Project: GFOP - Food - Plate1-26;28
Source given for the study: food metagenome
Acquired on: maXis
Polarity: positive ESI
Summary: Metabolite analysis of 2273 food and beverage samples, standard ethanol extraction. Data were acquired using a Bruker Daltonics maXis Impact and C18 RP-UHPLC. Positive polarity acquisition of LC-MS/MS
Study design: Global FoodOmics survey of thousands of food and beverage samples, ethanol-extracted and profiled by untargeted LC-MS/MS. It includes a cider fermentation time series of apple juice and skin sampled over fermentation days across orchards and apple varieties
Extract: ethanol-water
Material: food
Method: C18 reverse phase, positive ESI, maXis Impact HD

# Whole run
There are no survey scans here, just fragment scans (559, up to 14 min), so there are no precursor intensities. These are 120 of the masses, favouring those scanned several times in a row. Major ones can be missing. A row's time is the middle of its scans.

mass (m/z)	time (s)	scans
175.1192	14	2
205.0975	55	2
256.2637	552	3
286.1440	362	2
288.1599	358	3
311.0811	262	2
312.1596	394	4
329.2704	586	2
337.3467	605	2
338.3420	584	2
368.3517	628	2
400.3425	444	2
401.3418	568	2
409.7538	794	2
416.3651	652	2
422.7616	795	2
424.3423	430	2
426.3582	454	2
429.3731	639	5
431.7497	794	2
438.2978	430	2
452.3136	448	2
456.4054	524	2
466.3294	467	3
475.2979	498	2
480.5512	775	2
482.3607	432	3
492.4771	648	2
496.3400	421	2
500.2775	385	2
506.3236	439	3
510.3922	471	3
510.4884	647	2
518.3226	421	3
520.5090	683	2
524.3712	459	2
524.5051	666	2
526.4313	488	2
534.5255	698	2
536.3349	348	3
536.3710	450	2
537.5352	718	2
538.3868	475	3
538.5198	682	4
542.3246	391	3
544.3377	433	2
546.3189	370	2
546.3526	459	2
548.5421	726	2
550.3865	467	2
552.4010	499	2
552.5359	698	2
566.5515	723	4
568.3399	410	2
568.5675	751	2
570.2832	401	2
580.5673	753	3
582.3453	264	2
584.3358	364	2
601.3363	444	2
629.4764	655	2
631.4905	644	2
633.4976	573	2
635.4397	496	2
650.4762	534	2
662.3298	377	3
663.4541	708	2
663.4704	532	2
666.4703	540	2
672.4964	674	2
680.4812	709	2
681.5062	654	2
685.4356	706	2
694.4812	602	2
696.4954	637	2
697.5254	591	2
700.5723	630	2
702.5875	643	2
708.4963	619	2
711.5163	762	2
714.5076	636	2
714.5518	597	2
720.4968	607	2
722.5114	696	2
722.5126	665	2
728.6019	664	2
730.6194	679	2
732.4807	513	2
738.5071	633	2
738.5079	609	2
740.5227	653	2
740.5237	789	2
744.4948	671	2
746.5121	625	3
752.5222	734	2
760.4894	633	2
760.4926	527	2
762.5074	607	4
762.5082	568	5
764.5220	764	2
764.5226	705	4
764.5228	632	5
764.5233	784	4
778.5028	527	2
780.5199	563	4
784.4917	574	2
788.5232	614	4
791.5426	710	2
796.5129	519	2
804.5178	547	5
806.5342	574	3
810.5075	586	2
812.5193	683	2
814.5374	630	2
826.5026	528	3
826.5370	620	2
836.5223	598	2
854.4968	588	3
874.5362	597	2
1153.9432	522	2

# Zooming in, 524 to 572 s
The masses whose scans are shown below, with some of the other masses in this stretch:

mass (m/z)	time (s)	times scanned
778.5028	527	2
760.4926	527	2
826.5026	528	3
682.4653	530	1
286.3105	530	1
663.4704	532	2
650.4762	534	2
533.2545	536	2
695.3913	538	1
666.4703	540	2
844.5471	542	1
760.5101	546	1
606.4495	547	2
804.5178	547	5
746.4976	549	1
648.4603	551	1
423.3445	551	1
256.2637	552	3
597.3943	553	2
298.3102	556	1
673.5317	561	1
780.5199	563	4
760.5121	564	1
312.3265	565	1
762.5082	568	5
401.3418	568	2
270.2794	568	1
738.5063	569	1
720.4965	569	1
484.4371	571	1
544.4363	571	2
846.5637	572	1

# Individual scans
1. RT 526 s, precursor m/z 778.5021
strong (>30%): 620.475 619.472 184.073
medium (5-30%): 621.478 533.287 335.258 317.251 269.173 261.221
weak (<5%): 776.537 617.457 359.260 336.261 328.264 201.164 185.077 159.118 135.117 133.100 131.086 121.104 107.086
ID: Likely formula C43H72NO9P ([M+H]+, ion C43H73NO9P+). (p = 0.71).
Peaks:
  107.086 = C8H11+
  131.086 = C10H11+
  135.117 = C10H15+
  159.118 = C12H15+
  328.264 = C22H34NO+
  335.258 = C21H35O3+
  533.287 = C26H46O9P+

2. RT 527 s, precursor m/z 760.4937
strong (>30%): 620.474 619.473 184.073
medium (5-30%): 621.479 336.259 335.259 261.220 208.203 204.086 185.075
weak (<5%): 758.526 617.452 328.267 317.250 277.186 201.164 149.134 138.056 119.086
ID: Appears at about the same time as scan 1, and together they fit one molecule, C43H72NO9P, as [M+H]+ there and [M+H-H2O]+ here. So this ion is probably C43H71NO8P+.
Peaks:
  201.164 = C15H21+
  335.259 = C21H35O3+
  619.473 = C41H63O4+

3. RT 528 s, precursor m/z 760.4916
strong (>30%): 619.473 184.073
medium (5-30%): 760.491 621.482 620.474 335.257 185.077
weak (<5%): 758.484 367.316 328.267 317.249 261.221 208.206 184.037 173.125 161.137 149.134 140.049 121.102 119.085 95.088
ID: Appears at about the same time as scan 1, and together they fit one molecule, C43H72NO9P, as [M+H]+ there and [M+H-H2O]+ here. So this ion is probably C43H71NO8P+.
Peaks:
  208.206 = C14H26N+
  619.473 = C41H63O4+

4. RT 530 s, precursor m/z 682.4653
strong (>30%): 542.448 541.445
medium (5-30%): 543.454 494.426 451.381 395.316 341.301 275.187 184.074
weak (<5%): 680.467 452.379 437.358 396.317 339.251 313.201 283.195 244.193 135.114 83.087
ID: Ion formula probably C34H69NO10P+.

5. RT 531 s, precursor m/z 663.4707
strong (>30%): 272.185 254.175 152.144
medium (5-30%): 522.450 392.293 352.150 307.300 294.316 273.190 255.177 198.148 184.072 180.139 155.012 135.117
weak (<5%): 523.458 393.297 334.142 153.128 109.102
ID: Ion formula probably C34H68N2O8P+. (p = 0.75).
Peaks:
  135.117 = C10H15+
  152.144 = C10H18N+
  155.012 = C3H8O5P+
  180.139 = C11H18NO+
  198.148 = C11H20NO2+
  254.175 = C14H24NO3+
  272.185 = C14H26NO4+
  294.316 = C20H40N+
  307.300 = C21H39O+
  392.293 = C20H43NO4P+

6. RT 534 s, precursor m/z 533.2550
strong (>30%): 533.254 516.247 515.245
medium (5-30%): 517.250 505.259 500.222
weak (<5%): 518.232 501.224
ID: Ion formula probably C33H33N4O3+. (p = 0.60).
Peaks:
  515.245 = C33H31N4O2+ (H2O lost)
  533.254 = C33H33N4O3+ precursor

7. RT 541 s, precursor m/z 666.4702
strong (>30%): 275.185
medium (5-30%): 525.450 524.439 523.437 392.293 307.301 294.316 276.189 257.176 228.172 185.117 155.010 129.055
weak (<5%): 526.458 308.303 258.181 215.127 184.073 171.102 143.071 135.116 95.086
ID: Ion formula probably C34H69NO9P+.
Peaks:
  129.055 = C6H9O3+
  135.116 = C10H15+
  143.071 = C7H11O3+
  155.010 = C3H8O5P+
  171.102 = C9H15O3+
  185.117 = C10H17O3+
  215.127 = C11H19O4+
  257.176 = C14H25O4+
  275.185 = C14H27O5+
  294.316 = C20H40N+
  307.301 = C21H39O+
  392.293 = C20H43NO4P+
  523.437 = C32H59O5+

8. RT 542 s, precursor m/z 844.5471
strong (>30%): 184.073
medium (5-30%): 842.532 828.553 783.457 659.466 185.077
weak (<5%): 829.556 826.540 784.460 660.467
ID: Ion formula probably C48H79NO9P+. (p = 0.72).
Peaks:
  659.466 = C36H68O8P+

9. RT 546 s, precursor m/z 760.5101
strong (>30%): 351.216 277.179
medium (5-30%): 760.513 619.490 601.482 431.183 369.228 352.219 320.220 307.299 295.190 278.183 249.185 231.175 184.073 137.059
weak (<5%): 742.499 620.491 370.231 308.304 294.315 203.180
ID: Ion formula probably C40H75NO10P+.

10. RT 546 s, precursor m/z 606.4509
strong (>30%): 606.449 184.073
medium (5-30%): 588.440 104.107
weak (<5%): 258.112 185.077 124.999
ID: Lipid: LPC 24:1 (C32H64NO7P, [M+H]+).
Peaks:
  104.107 = C5H14NO+
  588.440 = C32H63NO6P+ (H2O lost)
  606.449 = C32H65NO7P+ precursor

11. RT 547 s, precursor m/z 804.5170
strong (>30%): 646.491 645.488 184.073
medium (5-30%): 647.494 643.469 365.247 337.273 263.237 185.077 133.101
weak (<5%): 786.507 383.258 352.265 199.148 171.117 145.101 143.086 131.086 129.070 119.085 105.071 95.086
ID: Ion formula probably C45H75NO9P+. (p = 0.58).
Peaks:
  105.071 = C8H9+
  131.086 = C10H11+
  133.101 = C10H13+
  143.086 = C11H11+
  145.101 = C11H13+
  199.148 = C15H19+
  263.237 = C18H31O+
  352.265 = C24H34NO+
  365.247 = C18H38O5P+
  383.258 = C25H35O3+

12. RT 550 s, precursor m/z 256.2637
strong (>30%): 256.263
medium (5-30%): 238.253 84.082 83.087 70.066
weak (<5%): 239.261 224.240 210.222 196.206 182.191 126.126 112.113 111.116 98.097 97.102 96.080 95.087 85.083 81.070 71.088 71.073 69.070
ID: Likely formula C16H33NO ([M+H]+, ion C16H34NO+). (p = 0.97).
Peaks:
  69.070 = C5H9+
  81.070 = C6H9+
  83.087 = C6H11+
  84.082 = C5H10N+
  96.080 = C6H10N+
  97.102 = C7H13+
  98.097 = C6H12N+
  111.116 = C8H15+
  112.113 = C7H14N+
  182.191 = C12H24N+ (C4H10O lost)
  196.206 = C13H26N+ (C3H8O lost)
  210.222 = C14H28N+ (C2H6O lost)
  238.253 = C16H32N+ (H2O lost)
  256.263 = C16H34NO+ precursor

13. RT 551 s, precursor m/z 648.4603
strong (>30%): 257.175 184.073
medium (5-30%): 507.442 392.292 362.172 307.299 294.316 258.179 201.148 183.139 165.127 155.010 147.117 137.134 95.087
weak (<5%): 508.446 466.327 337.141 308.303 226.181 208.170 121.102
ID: Ion formula probably C34H67NO8P+. (p = 0.84). Likely class: Glycerophospholipids.
Peaks:
  95.087 = C7H11+
  137.134 = C10H17+
  147.117 = C11H15+
  155.010 = C3H8O5P+
  165.127 = C11H17O+
  183.139 = C11H19O2+
  208.170 = C13H22NO+
  226.181 = C13H24NO2+
  257.175 = C14H25O4+
  294.316 = C20H40N+
  337.141 = C14H26O7P+
  392.292 = C20H43NO4P+
  507.442 = C32H59O4+

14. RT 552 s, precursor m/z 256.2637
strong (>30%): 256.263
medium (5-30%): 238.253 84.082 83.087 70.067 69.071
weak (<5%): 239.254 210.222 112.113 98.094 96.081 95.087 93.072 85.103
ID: Likely formula C16H33NO ([M+H]+, ion C16H34NO+). (p = 0.97).
Peaks:
  69.071 = C5H9+
  84.082 = C5H10N+
  96.081 = C6H10N+
  112.113 = C7H14N+
  210.222 = C14H28N+ (C2H6O lost)
  238.253 = C16H32N+ (H2O lost)
  256.263 = C16H34NO+ precursor

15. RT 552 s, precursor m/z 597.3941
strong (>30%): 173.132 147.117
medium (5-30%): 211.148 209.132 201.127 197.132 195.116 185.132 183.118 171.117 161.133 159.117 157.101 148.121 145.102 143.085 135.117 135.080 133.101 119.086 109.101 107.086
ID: Ion formula C40H53O4+; adduct and structure open. (p = 1.00). Likely class: Prenol lipids.
Peaks:
  107.086 = C8H11+
  109.101 = C8H13+
  119.086 = C9H11+
  133.101 = C10H13+
  135.080 = C9H11O+
  135.117 = C10H15+
  143.085 = C11H11+
  145.102 = C11H13+
  147.117 = C11H15+
  157.101 = C12H13+
  159.117 = C12H15+
  161.133 = C12H17+
  171.117 = C13H15+
  173.132 = C13H17+
  183.118 = C14H15+
  185.132 = C14H17+
  195.116 = C15H15+
  197.132 = C15H17+
  201.127 = C14H17O+
  209.132 = C16H17+
  211.148 = C16H19+

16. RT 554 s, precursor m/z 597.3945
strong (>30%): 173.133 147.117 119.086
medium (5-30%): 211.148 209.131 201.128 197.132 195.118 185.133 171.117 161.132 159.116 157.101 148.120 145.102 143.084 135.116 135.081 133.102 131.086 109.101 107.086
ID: Ion formula C40H53O4+; adduct and structure open. (p = 1.00). Likely class: Prenol lipids.
Peaks:
  107.086 = C8H11+
  109.101 = C8H13+
  119.086 = C9H11+
  131.086 = C10H11+
  133.102 = C10H13+
  135.081 = C9H11O+
  145.102 = C11H13+
  147.117 = C11H15+
  157.101 = C12H13+
  171.117 = C13H15+
  173.133 = C13H17+
  185.133 = C14H17+
  195.118 = C15H15+
  201.128 = C14H17O+
  211.148 = C16H19+

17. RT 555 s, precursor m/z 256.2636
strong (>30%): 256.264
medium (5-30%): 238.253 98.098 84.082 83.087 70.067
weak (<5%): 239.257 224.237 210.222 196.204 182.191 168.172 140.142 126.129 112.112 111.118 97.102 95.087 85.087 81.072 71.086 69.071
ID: Likely formula C16H33NO ([M+H]+, ion C16H34NO+). (p = 0.97).
Peaks:
  69.071 = C5H9+
  71.086 = C5H11+
  83.087 = C6H11+
  84.082 = C5H10N+
  97.102 = C7H13+
  111.118 = C8H15+
  112.112 = C7H14N+
  126.129 = C8H16N+
  182.191 = C12H24N+ (C4H10O lost)
  210.222 = C14H28N+ (C2H6O lost)
  224.237 = C15H30N+ (CH4O lost)
  238.253 = C16H32N+ (H2O lost)
  256.264 = C16H34NO+ precursor

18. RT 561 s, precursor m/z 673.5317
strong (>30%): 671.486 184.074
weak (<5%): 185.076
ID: Likely formula C37H73N2O6P ([M+H]+, ion C37H74N2O6P+). (p = 0.96) Likely class: Sphingolipids.

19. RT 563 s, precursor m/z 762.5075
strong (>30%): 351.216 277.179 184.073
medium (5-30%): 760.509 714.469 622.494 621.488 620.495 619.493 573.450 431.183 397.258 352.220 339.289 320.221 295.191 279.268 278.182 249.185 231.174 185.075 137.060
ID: Ion formula C43H73NO8P+; adduct and structure open. (p = 0.93). Likely class: Glycerophospholipids.
Peaks:
  137.060 = C8H9O2+
  231.174 = C16H23O+
  249.185 = C16H25O2+
  295.191 = C17H27O4+
  351.216 = C20H31O5+
  431.183 = C20H32O8P+
  621.488 = C41H65O4+

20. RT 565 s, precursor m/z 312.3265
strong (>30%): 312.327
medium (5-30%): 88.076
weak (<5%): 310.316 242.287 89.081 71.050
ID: Likely formula C20H41NO ([M+H]+, ion C20H42NO+). (p = 0.98).
Possible structures for C20H41NO [M+H]+ (probability):
  N-hexadecylbutanamide, CCCCCCCCCCCCCCCCNC(=O)CCC 0.15
  N-hexadecyl-2-methylpropanamide, CCCCCCCCCCCCCCCCNC(=O)C(C)C 0.06
  4-hexadecylmorpholine, CCCCCCCCCCCCCCCCN1CCOCC1 0.04
  something else 0.75
Peaks:
  88.076 = C4H10NO+
  312.327 = C20H42NO+ precursor

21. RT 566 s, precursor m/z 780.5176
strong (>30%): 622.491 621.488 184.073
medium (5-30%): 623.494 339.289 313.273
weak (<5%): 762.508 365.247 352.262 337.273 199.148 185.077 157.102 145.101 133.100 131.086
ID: Likely the lipid PE 38:6;O (C43H74NO9P, [M+H]+). (p = 0.76).
Peaks:
  131.086 = C10H11+
  199.148 = C15H19+
  339.289 = C21H39O3+

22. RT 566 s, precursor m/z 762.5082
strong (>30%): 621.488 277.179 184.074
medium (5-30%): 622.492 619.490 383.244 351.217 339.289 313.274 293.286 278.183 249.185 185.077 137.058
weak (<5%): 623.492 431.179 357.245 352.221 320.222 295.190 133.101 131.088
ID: Elutes with scan 21, and the two masses fit one molecule, C43H74NO9P, as [M+H]+ there and [M+H-H2O]+ here. So this ion is probably C43H73NO8P+.
Peaks:
  133.101 = C10H13+
  249.185 = C16H25O2+
  293.286 = C20H37O+
  295.190 = C17H27O4+
  313.274 = C19H37O3+
  351.217 = C20H31O5+

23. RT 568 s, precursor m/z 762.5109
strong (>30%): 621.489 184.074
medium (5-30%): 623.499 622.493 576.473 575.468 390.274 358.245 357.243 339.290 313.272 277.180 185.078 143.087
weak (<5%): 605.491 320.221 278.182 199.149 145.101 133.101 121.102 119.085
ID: Elutes with scan 21, and together they fit one molecule, C43H74NO9P, as [M+H]+ there and [M+H-H2O]+ here. The ion is then C43H73NO8P+.
Peaks:
  119.085 = C9H11+
  133.101 = C10H13+
  145.101 = C11H13+
  199.149 = C15H19+
  277.180 = C17H25O3+
  339.290 = C21H39O3+
  357.243 = C23H33O3+
  575.468 = C36H63O5+
  621.489 = C41H65O4+

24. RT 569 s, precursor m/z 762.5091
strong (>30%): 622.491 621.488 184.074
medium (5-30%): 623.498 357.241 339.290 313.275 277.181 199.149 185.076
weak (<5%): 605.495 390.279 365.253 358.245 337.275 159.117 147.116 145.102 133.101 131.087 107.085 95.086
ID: Appears at about the same time as scan 21, and the two masses fit one molecule, C43H74NO9P, as [M+H]+ there and [M+H-H2O]+ here. The ion is then C43H73NO8P+.
Peaks:
  95.086 = C7H11+
  131.087 = C10H11+
  133.101 = C10H13+
  145.102 = C11H13+
  199.149 = C15H19+
  277.181 = C17H25O3+
  313.275 = C19H37O3+
  337.275 = C21H37O3+
  339.290 = C21H39O3+
  357.241 = C16H38O6P+
  605.495 = C41H65O3+

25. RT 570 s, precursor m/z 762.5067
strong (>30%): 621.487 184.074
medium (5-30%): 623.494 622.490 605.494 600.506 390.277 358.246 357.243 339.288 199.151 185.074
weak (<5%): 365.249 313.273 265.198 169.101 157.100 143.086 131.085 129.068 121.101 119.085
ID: Elutes with scan 21, and together they fit one molecule, C43H74NO9P, as [M+H]+ there and [M+H-H2O]+ here. That would make the ion C43H73NO8P+.
Peaks:
  119.085 = C9H11+
  131.085 = C10H11+
  143.086 = C11H11+
  357.243 = C23H33O3+
  390.277 = C20H41NO4P+

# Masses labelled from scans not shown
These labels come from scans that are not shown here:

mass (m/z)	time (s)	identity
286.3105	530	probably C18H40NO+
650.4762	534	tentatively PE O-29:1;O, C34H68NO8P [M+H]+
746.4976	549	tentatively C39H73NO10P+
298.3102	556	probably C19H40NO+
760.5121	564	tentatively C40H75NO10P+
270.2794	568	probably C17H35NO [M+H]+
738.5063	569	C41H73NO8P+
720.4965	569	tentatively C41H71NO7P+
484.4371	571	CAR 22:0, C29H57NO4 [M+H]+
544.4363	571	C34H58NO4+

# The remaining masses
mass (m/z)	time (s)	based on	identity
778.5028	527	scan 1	probably C43H72NO9P [M+H]+
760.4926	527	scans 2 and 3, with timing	probably [M+H-H2O]+ of the molecule that gives 778.5028 (C43H72NO9P)
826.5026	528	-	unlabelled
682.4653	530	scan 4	tentatively C34H69NO10P+
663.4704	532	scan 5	tentatively C34H68N2O8P+
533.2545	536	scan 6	tentatively C33H33N4O3+
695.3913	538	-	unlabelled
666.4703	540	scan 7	tentatively C34H69NO9P+
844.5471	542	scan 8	tentatively C48H79NO9P+
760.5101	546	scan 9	tentatively C40H75NO10P+
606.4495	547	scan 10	LPC 24:1, C32H64NO7P [M+H]+
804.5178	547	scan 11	tentatively C45H75NO9P+
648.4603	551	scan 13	tentatively C34H67NO8P+
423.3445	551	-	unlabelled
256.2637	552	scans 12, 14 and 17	probably C16H33NO [M+H]+
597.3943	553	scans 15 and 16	C40H53O4+
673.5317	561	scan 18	probably C37H73N2O6P [M+H]+
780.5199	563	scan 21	likely PE 38:6;O, C43H74NO9P [M+H]+
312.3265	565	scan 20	probably C20H41NO [M+H]+
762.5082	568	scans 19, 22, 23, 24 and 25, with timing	probably [M+H-H2O]+ of the molecule that gives 780.5199 (likely PE 38:6;O)
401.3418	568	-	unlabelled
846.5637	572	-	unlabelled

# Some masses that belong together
- At 527 s, 2 masses probably come from one molecule, C43H72NO9P: 778.5028 [M+H]+ and 760.4926 [M+H-H2O]+.
- At 563 s, 2 masses probably come from one molecule, likely PE 38:6;O (C43H74NO9P): 780.5199 [M+H]+ and 762.5082 [M+H-H2O]+.